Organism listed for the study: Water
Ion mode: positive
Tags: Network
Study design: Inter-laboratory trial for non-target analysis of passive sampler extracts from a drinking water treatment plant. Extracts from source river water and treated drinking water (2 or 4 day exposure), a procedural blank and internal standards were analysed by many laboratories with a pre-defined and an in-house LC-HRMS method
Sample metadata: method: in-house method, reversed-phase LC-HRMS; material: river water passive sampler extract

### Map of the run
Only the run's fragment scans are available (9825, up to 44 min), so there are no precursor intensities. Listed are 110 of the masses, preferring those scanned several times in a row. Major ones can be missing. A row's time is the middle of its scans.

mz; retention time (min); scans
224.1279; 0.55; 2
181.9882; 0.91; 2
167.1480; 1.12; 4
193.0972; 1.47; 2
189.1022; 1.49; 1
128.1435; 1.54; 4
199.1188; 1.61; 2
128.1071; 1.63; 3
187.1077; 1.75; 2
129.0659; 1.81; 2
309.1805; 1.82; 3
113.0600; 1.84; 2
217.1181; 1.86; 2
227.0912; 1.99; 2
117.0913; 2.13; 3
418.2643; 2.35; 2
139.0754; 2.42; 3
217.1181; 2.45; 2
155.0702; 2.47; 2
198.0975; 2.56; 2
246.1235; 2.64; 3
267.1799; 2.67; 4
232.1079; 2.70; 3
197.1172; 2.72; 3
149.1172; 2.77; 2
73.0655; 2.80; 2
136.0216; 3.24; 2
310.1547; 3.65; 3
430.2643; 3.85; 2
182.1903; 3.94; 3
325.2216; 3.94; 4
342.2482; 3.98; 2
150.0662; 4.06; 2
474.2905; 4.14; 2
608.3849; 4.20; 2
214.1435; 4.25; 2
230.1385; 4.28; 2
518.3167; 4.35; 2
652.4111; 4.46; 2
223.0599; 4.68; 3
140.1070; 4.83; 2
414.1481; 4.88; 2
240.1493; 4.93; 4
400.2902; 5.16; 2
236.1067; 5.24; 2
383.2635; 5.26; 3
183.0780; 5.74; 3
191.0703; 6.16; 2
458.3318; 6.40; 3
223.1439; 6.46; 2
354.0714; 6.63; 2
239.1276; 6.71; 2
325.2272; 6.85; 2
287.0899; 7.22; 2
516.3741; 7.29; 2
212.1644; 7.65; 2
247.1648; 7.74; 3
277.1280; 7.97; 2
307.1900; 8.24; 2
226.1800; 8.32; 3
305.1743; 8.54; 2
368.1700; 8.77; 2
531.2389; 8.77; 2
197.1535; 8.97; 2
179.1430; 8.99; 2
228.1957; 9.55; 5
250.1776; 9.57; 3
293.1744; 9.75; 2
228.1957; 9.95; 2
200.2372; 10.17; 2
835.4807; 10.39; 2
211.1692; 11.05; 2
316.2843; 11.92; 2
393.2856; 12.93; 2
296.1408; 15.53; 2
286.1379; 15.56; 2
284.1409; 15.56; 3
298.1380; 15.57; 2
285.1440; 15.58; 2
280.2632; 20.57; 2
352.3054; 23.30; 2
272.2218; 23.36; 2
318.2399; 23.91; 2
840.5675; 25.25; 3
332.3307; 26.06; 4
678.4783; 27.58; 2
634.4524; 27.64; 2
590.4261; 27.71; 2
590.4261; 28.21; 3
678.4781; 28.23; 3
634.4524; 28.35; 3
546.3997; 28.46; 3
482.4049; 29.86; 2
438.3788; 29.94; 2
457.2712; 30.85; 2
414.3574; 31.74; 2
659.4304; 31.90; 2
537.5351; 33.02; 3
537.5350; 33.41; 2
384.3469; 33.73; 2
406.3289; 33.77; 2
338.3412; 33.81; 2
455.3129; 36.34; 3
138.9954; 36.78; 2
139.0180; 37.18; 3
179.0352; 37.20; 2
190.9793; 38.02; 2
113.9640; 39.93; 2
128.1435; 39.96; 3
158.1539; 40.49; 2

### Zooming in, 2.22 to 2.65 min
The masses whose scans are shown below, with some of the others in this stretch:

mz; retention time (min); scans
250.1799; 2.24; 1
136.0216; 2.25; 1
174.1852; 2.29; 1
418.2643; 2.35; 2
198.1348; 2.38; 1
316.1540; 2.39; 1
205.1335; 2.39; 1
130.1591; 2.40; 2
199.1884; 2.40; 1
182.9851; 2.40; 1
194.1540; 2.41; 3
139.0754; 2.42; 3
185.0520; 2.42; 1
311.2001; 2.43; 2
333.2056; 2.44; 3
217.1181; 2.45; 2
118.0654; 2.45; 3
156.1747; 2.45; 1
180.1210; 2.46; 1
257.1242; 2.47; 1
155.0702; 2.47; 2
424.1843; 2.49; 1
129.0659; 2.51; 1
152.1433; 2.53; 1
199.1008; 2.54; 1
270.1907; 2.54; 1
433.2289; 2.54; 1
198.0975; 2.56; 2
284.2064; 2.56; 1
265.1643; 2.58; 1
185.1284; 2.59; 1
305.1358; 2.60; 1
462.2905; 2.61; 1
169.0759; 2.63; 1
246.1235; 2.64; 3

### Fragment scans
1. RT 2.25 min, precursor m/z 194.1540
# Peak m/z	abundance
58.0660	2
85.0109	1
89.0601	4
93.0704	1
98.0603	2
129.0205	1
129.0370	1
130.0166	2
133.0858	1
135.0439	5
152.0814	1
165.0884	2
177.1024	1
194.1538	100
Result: Tentative composition C12H20NO+. This spectrum alone may not be enough to confirm it.

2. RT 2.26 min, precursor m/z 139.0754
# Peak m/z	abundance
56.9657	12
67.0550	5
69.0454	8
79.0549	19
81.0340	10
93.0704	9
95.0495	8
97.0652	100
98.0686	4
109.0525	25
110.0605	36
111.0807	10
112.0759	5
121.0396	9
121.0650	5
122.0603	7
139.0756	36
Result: Ion C8H11O2+, likely [M+H]+ of C8H10O2; structure open.
Annotated peaks: 67.0550 C5H7+ loss of C3H4O2; 79.0549 C6H7+ loss of C2H4O2; 81.0340 C5H5O+ loss of C3H6O; 93.0704 C7H9+ loss of CH2O2; 95.0495 C6H7O+ loss of C2H4O; 97.0652 C6H9O+ loss of C2H2O; 111.0807 C7H11O+ loss of CO; 121.0650 C8H9O+ loss of H2O; 139.0756 precursor

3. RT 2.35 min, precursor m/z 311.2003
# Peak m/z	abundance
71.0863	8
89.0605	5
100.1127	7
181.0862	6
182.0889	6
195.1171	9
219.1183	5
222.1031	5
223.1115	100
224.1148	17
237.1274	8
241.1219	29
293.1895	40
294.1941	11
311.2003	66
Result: [M+H]+ of C21H26O2: Cannabinol, CCCCCc1cc(O)c2c(c1)OC(C)(C)c1ccc(C)cc1-2, or an isomer much like it. Likely class: Benzopyrans.
Annotated peaks: 71.0863 C5H11+; 195.1171 C15H15+; 223.1115 C16H15O+ loss of C5H12O; 237.1274 C17H17O+ loss of C4H10O; 241.1219 C16H17O2+ loss of C5H10; 293.1895 C21H25O+ loss of H2O; 311.2003 precursor
Ranked candidates for C21H26O2 [M+H]+: Cannabinol, CCCCCc1cc(O)c2c(c1)OC(C)(C)c1ccc(C)cc1-2 (36%); Cannabinodiol, C=C(C)c1ccc(C)cc1-c1c(O)cc(CCCCC)cc1O (5%); 6,6,10-trimethyl-3-pentylbenzo[c]chromen-1-ol, CCCCCc1cc(O)c2c(c1)OC(C)(C)c1cccc(C)c1-2 (4%); none of these (55%)

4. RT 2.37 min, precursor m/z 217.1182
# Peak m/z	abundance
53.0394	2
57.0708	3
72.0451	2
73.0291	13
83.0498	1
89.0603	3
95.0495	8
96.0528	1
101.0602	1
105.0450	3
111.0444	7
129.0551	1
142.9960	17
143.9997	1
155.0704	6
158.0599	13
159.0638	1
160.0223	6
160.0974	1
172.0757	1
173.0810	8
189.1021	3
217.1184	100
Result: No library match. No formula scored well. By mass alone: 173.0810 C8H13O4+, 155.0704 C8H11O3+, 129.0551 C6H9O3+, 111.0444 C6H7O2+, 101.0602 C5H9O2+, 95.0495 C6H7O+.

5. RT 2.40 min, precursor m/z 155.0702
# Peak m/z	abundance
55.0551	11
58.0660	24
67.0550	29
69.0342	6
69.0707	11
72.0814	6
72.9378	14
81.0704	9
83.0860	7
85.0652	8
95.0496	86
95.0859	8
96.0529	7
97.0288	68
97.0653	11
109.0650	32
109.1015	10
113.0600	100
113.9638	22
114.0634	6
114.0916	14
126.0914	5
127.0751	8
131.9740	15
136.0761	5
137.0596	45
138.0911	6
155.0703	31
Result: Ion C8H11O3+, likely [M+H]+ of C8H10O3; structure open.
Annotated peaks: 55.0551 C4H7+; 67.0550 C5H7+ loss of C3H4O3; 69.0342 C4H5O+ loss of C4H6O2; 69.0707 C5H9+ loss of C3H2O3; 81.0704 C6H9+ loss of C2H2O3; 83.0860 C6H11+ loss of C2O3; 85.0652 C5H9O+ loss of C3H2O2; 95.0496 C6H7O+ loss of C2H4O2; 97.0288 C5H5O2+ loss of C3H6O; 97.0653 C6H9O+ loss of C2H2O2; 109.0650 C7H9O+ loss of CH2O2; 113.0600 C6H9O2+ loss of C2H2O; 127.0751 C7H11O2+ loss of CO; 137.0596 C8H9O2+ loss of H2O; 155.0703 precursor
Ranked candidates for C8H10O3 [M+H]+: 4-methyl-2-(2-oxopropyl)-2H-furan-5-one, CC(=O)CC1C=C(C)C(=O)O1 (11%); 3-methyl-2-(2-oxopropyl)-2H-furan-5-one, CC(=O)CC1OC(=O)C=C1C (8%); 3-(3-oxobutyl)-2H-furan-5-one, CC(=O)CCC1=CC(=O)OC1 (3%); none of these (78%)

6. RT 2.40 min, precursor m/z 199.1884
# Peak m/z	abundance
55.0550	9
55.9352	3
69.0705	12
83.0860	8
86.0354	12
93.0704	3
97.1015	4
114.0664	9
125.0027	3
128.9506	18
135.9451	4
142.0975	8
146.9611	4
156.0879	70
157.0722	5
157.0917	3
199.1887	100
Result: Tentative composition C12H24NO+. What was isolated is the M+1 isotope of that ion.

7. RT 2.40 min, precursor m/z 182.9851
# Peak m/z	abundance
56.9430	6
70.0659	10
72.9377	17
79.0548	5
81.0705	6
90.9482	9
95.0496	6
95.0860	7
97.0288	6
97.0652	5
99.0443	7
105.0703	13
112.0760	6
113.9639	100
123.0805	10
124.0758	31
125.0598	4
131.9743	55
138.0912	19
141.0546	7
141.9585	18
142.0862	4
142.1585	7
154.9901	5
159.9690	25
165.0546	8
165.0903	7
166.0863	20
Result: Reads as inorganic or metal-containing ion. A better scan would help confirm this.

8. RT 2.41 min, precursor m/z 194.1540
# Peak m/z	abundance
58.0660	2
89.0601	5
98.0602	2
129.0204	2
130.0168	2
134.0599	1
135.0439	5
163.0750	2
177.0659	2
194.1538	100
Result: Tentative composition C12H20NO+. This spectrum alone may not be enough to confirm it.

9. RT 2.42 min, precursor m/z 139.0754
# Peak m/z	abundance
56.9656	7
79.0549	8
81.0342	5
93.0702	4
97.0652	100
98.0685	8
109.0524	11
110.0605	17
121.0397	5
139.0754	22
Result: Ion C8H11O2+, likely [M+H]+ of C8H10O2; structure open.
Annotated peaks: 79.0549 C6H7+ loss of C2H4O2; 81.0342 C5H5O+ loss of C3H6O; 93.0702 C7H9+ loss of CH2O2; 97.0652 C6H9O+ loss of C2H2O; 139.0754 precursor

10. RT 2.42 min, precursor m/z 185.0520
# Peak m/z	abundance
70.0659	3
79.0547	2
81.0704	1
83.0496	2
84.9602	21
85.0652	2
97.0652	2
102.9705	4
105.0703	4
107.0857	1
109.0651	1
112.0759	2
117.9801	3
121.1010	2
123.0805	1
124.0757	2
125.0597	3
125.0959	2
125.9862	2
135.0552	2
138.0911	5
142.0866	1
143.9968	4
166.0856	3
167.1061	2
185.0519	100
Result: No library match. No formula scored well. By mass alone: 125.0597 C7H9O2+, 124.0757 C7H10NO+, 123.0805 C8H11O+, 112.0759 C6H10NO+, 107.0857 C8H11+, 105.0703 C8H9+.

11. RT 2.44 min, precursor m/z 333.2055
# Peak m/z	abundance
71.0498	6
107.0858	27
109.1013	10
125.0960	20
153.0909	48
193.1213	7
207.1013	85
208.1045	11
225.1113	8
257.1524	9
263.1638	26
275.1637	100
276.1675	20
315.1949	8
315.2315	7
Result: Tentatively Cannabichromanon, CCCCCc1cc(O)c2c(c1)OC(C)(C)C(CCC(C)=O)C2=O or a related isomer (C20H28O4, [M+H]+). Likely class: Benzopyrans.
Annotated peaks: 71.0498 C4H7O+; 107.0858 C8H11+; 109.1013 C8H13+; 125.0960 C8H13O+; 153.0909 C9H13O2+; 193.1213 C12H17O2+; 207.1013 C12H15O3+; 225.1113 C12H17O4+; 263.1638 C16H23O3+ loss of C4H6O; 275.1637 C17H23O3+ loss of C3H6O; 315.1949 C20H27O3+ loss of H2O
Ranked candidates for C20H28O4 [M+H]+: Cannabichromanon, CCCCCc1cc(O)c2c(c1)OC(C)(C)C(CCC(C)=O)C2=O (47%); none of these (53%)

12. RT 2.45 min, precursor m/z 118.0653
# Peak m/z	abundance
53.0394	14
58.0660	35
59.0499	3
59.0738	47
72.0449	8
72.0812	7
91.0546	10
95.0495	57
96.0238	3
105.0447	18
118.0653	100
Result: Tentative composition C8H8N+. This spectrum alone may not be enough to confirm it.

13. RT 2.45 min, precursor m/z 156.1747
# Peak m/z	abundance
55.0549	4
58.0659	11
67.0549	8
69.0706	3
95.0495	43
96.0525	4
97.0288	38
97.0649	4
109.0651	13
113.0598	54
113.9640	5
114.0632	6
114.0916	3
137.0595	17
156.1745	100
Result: Tentative composition C10H22N+. Some main peaks are unassigned, so the spectrum may be mixed.

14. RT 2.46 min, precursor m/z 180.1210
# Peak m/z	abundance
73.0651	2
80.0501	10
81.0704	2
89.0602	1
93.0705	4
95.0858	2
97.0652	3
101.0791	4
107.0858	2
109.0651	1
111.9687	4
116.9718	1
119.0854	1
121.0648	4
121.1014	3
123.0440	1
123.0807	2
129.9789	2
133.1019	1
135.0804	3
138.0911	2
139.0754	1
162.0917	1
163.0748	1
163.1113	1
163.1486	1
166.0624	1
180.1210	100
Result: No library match. No formula scored well.

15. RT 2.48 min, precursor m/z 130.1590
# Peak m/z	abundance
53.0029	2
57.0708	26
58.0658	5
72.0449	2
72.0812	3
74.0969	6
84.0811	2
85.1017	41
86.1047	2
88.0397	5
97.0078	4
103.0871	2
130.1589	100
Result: Ion formula C8H20N+; adduct and structure open. Likely class: Organonitrogen compounds.
Annotated peaks: 57.0708 C4H9+ loss of C4H11N; 58.0658 C3H8N+ loss of C5H12; 72.0812 C4H10N+ loss of C4H10; 74.0969 C4H12N+ loss of C4H8; 85.1017 C6H13+ loss of C2H7N; 130.1589 precursor

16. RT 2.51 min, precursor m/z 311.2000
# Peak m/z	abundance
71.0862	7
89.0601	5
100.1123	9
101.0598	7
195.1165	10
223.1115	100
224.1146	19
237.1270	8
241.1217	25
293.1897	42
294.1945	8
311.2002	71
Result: Ion formula C21H27O2+; adduct and structure open. Likely class: Benzopyrans.
Annotated peaks: 71.0862 C5H11+; 101.0598 C5H9O2+; 195.1165 C15H15+; 223.1115 C16H15O+ loss of C5H12O; 237.1270 C17H17O+ loss of C4H10O; 241.1217 C16H17O2+ loss of C5H10; 293.1897 C21H25O+ loss of H2O; 311.2002 precursor

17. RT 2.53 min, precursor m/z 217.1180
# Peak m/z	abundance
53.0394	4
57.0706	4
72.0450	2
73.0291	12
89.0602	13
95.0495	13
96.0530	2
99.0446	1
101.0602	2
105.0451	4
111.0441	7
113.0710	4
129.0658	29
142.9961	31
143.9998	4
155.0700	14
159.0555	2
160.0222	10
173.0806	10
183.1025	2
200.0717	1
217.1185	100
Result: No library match. No formula scored well. By mass alone: 173.0806 C8H13O4+, 155.0700 C8H11O3+, 129.0658 C5H9N2O2+, 113.0710 C5H9N2O+, 111.0441 C6H7O2+, 95.0495 C6H7O+.

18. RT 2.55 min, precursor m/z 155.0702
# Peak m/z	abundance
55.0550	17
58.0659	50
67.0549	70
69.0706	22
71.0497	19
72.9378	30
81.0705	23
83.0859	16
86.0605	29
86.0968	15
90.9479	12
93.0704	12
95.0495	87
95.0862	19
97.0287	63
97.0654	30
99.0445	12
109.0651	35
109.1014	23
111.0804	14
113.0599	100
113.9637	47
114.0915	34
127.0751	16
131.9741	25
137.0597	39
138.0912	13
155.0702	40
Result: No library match. No formula scored well. Neutral losses: H2O to 137.0597, C2H2O to 113.0599, CH2O2 to 109.0651, C2H4O2 to 95.0495. By mass alone: 137.0597 C8H9O2+, 127.0751 C7H11O2+, 113.0599 C6H9O2+, 111.0804 C7H11O+, 109.0651 C7H9O+, 99.0445 C5H7O2+, 97.0287 C5H5O2+, 95.0495 C6H7O+, 93.0704 C7H9+, 86.0605 C4H8NO+, 83.0859 C6H11+.

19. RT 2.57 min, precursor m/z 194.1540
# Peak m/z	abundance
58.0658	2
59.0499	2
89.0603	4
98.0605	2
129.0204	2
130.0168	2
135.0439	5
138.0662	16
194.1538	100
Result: Tentative composition C12H20NO+. This spectrum alone may not be enough to confirm it.

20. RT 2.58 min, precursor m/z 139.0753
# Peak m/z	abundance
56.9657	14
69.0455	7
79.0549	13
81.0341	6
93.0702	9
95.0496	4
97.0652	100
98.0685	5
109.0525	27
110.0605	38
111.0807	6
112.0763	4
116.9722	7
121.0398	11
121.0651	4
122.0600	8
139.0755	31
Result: Ion C8H11O2+, likely [M+H]+ of C8H10O2; structure open.
Annotated peaks: 79.0549 C6H7+ loss of C2H4O2; 81.0341 C5H5O+ loss of C3H6O; 93.0702 C7H9+ loss of CH2O2; 95.0496 C6H7O+ loss of C2H4O; 97.0652 C6H9O+ loss of C2H2O; 111.0807 C7H11O+ loss of CO; 121.0651 C8H9O+ loss of H2O; 139.0755 precursor

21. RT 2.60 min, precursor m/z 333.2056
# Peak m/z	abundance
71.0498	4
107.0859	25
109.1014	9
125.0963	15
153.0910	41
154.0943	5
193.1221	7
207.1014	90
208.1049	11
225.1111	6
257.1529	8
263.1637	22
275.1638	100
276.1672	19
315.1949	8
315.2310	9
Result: Tentatively Cannabichromanon, CCCCCc1cc(O)c2c(c1)OC(C)(C)C(CCC(C)=O)C2=O or a related isomer (C20H28O4, [M+H]+). Likely class: Benzopyrans.
Annotated peaks: 71.0498 C4H7O+; 107.0859 C8H11+; 109.1014 C8H13+; 125.0963 C8H13O+; 153.0910 C9H13O2+; 193.1221 C12H17O2+; 207.1014 C12H15O3+; 257.1529 C17H21O2+ loss of C3H8O2; 263.1637 C16H23O3+ loss of C4H6O; 275.1638 C17H23O3+ loss of C3H6O; 315.1949 C20H27O3+ loss of H2O
Ranked candidates for C20H28O4 [M+H]+: Cannabichromanon, CCCCCc1cc(O)c2c(c1)OC(C)(C)C(CCC(C)=O)C2=O (47%); none of these (53%)

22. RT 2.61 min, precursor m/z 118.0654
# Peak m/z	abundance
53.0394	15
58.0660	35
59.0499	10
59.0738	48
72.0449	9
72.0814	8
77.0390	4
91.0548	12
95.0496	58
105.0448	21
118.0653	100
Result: Ion formula C8H8N+; adduct and structure open.

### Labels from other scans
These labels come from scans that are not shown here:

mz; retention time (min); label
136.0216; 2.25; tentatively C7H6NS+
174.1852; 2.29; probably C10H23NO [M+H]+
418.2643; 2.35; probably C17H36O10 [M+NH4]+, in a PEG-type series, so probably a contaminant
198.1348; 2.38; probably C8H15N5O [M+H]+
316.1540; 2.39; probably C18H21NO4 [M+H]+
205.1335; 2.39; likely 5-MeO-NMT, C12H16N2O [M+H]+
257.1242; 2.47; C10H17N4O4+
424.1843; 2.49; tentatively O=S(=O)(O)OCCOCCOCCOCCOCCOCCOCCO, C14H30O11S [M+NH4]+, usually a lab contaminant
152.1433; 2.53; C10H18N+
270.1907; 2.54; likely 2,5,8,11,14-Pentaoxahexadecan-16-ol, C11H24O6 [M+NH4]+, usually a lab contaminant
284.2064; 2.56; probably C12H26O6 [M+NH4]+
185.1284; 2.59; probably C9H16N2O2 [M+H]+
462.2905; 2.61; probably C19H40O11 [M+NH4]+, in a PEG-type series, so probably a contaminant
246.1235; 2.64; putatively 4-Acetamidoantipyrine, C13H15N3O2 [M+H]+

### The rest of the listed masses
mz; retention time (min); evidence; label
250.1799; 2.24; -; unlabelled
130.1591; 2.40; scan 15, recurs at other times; C8H20N+ (perhaps background, or a peak's tail)
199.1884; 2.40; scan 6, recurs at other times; perhaps an isotope peak of C12H24NO+ (perhaps background, or a peak's tail)
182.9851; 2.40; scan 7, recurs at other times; probably an inorganic or metal-containing ion (perhaps background, or a peak's tail)
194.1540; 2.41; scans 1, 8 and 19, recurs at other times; tentatively C12H20NO+ (perhaps background, or a peak's tail)
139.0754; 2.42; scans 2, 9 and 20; probably C8H10O2 [M+H]+
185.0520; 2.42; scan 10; unlabelled
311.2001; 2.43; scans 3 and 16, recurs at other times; Cannabinol or an isomer, C21H26O2 [M+H]+ (perhaps background, or a peak's tail)
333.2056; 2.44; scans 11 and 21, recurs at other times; tentatively Cannabichromanon or an isomer, C20H28O4 [M+H]+ (perhaps background, or a peak's tail)
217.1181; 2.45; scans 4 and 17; unlabelled
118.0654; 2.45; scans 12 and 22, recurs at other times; tentatively C8H8N+ (perhaps background, or a peak's tail)
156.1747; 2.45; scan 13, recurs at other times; tentatively C10H22N+ (the spectrum may be mixed) (perhaps background, or a peak's tail)
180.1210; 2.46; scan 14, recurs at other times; unlabelled (perhaps background, or a peak's tail)
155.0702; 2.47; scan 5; probably C8H10O3 [M+H]+
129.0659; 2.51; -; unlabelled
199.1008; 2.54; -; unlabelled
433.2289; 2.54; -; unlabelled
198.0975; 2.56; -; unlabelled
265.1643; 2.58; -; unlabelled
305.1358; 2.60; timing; probably [M+K]+ of the molecule that gives 284.2064 (C12H26O6)
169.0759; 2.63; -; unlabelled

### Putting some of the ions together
- At 2.56 min, 2 masses probably come from one molecule, C12H26O6: 284.2064 [M+NH4]+ and 305.1358 [M+K]+.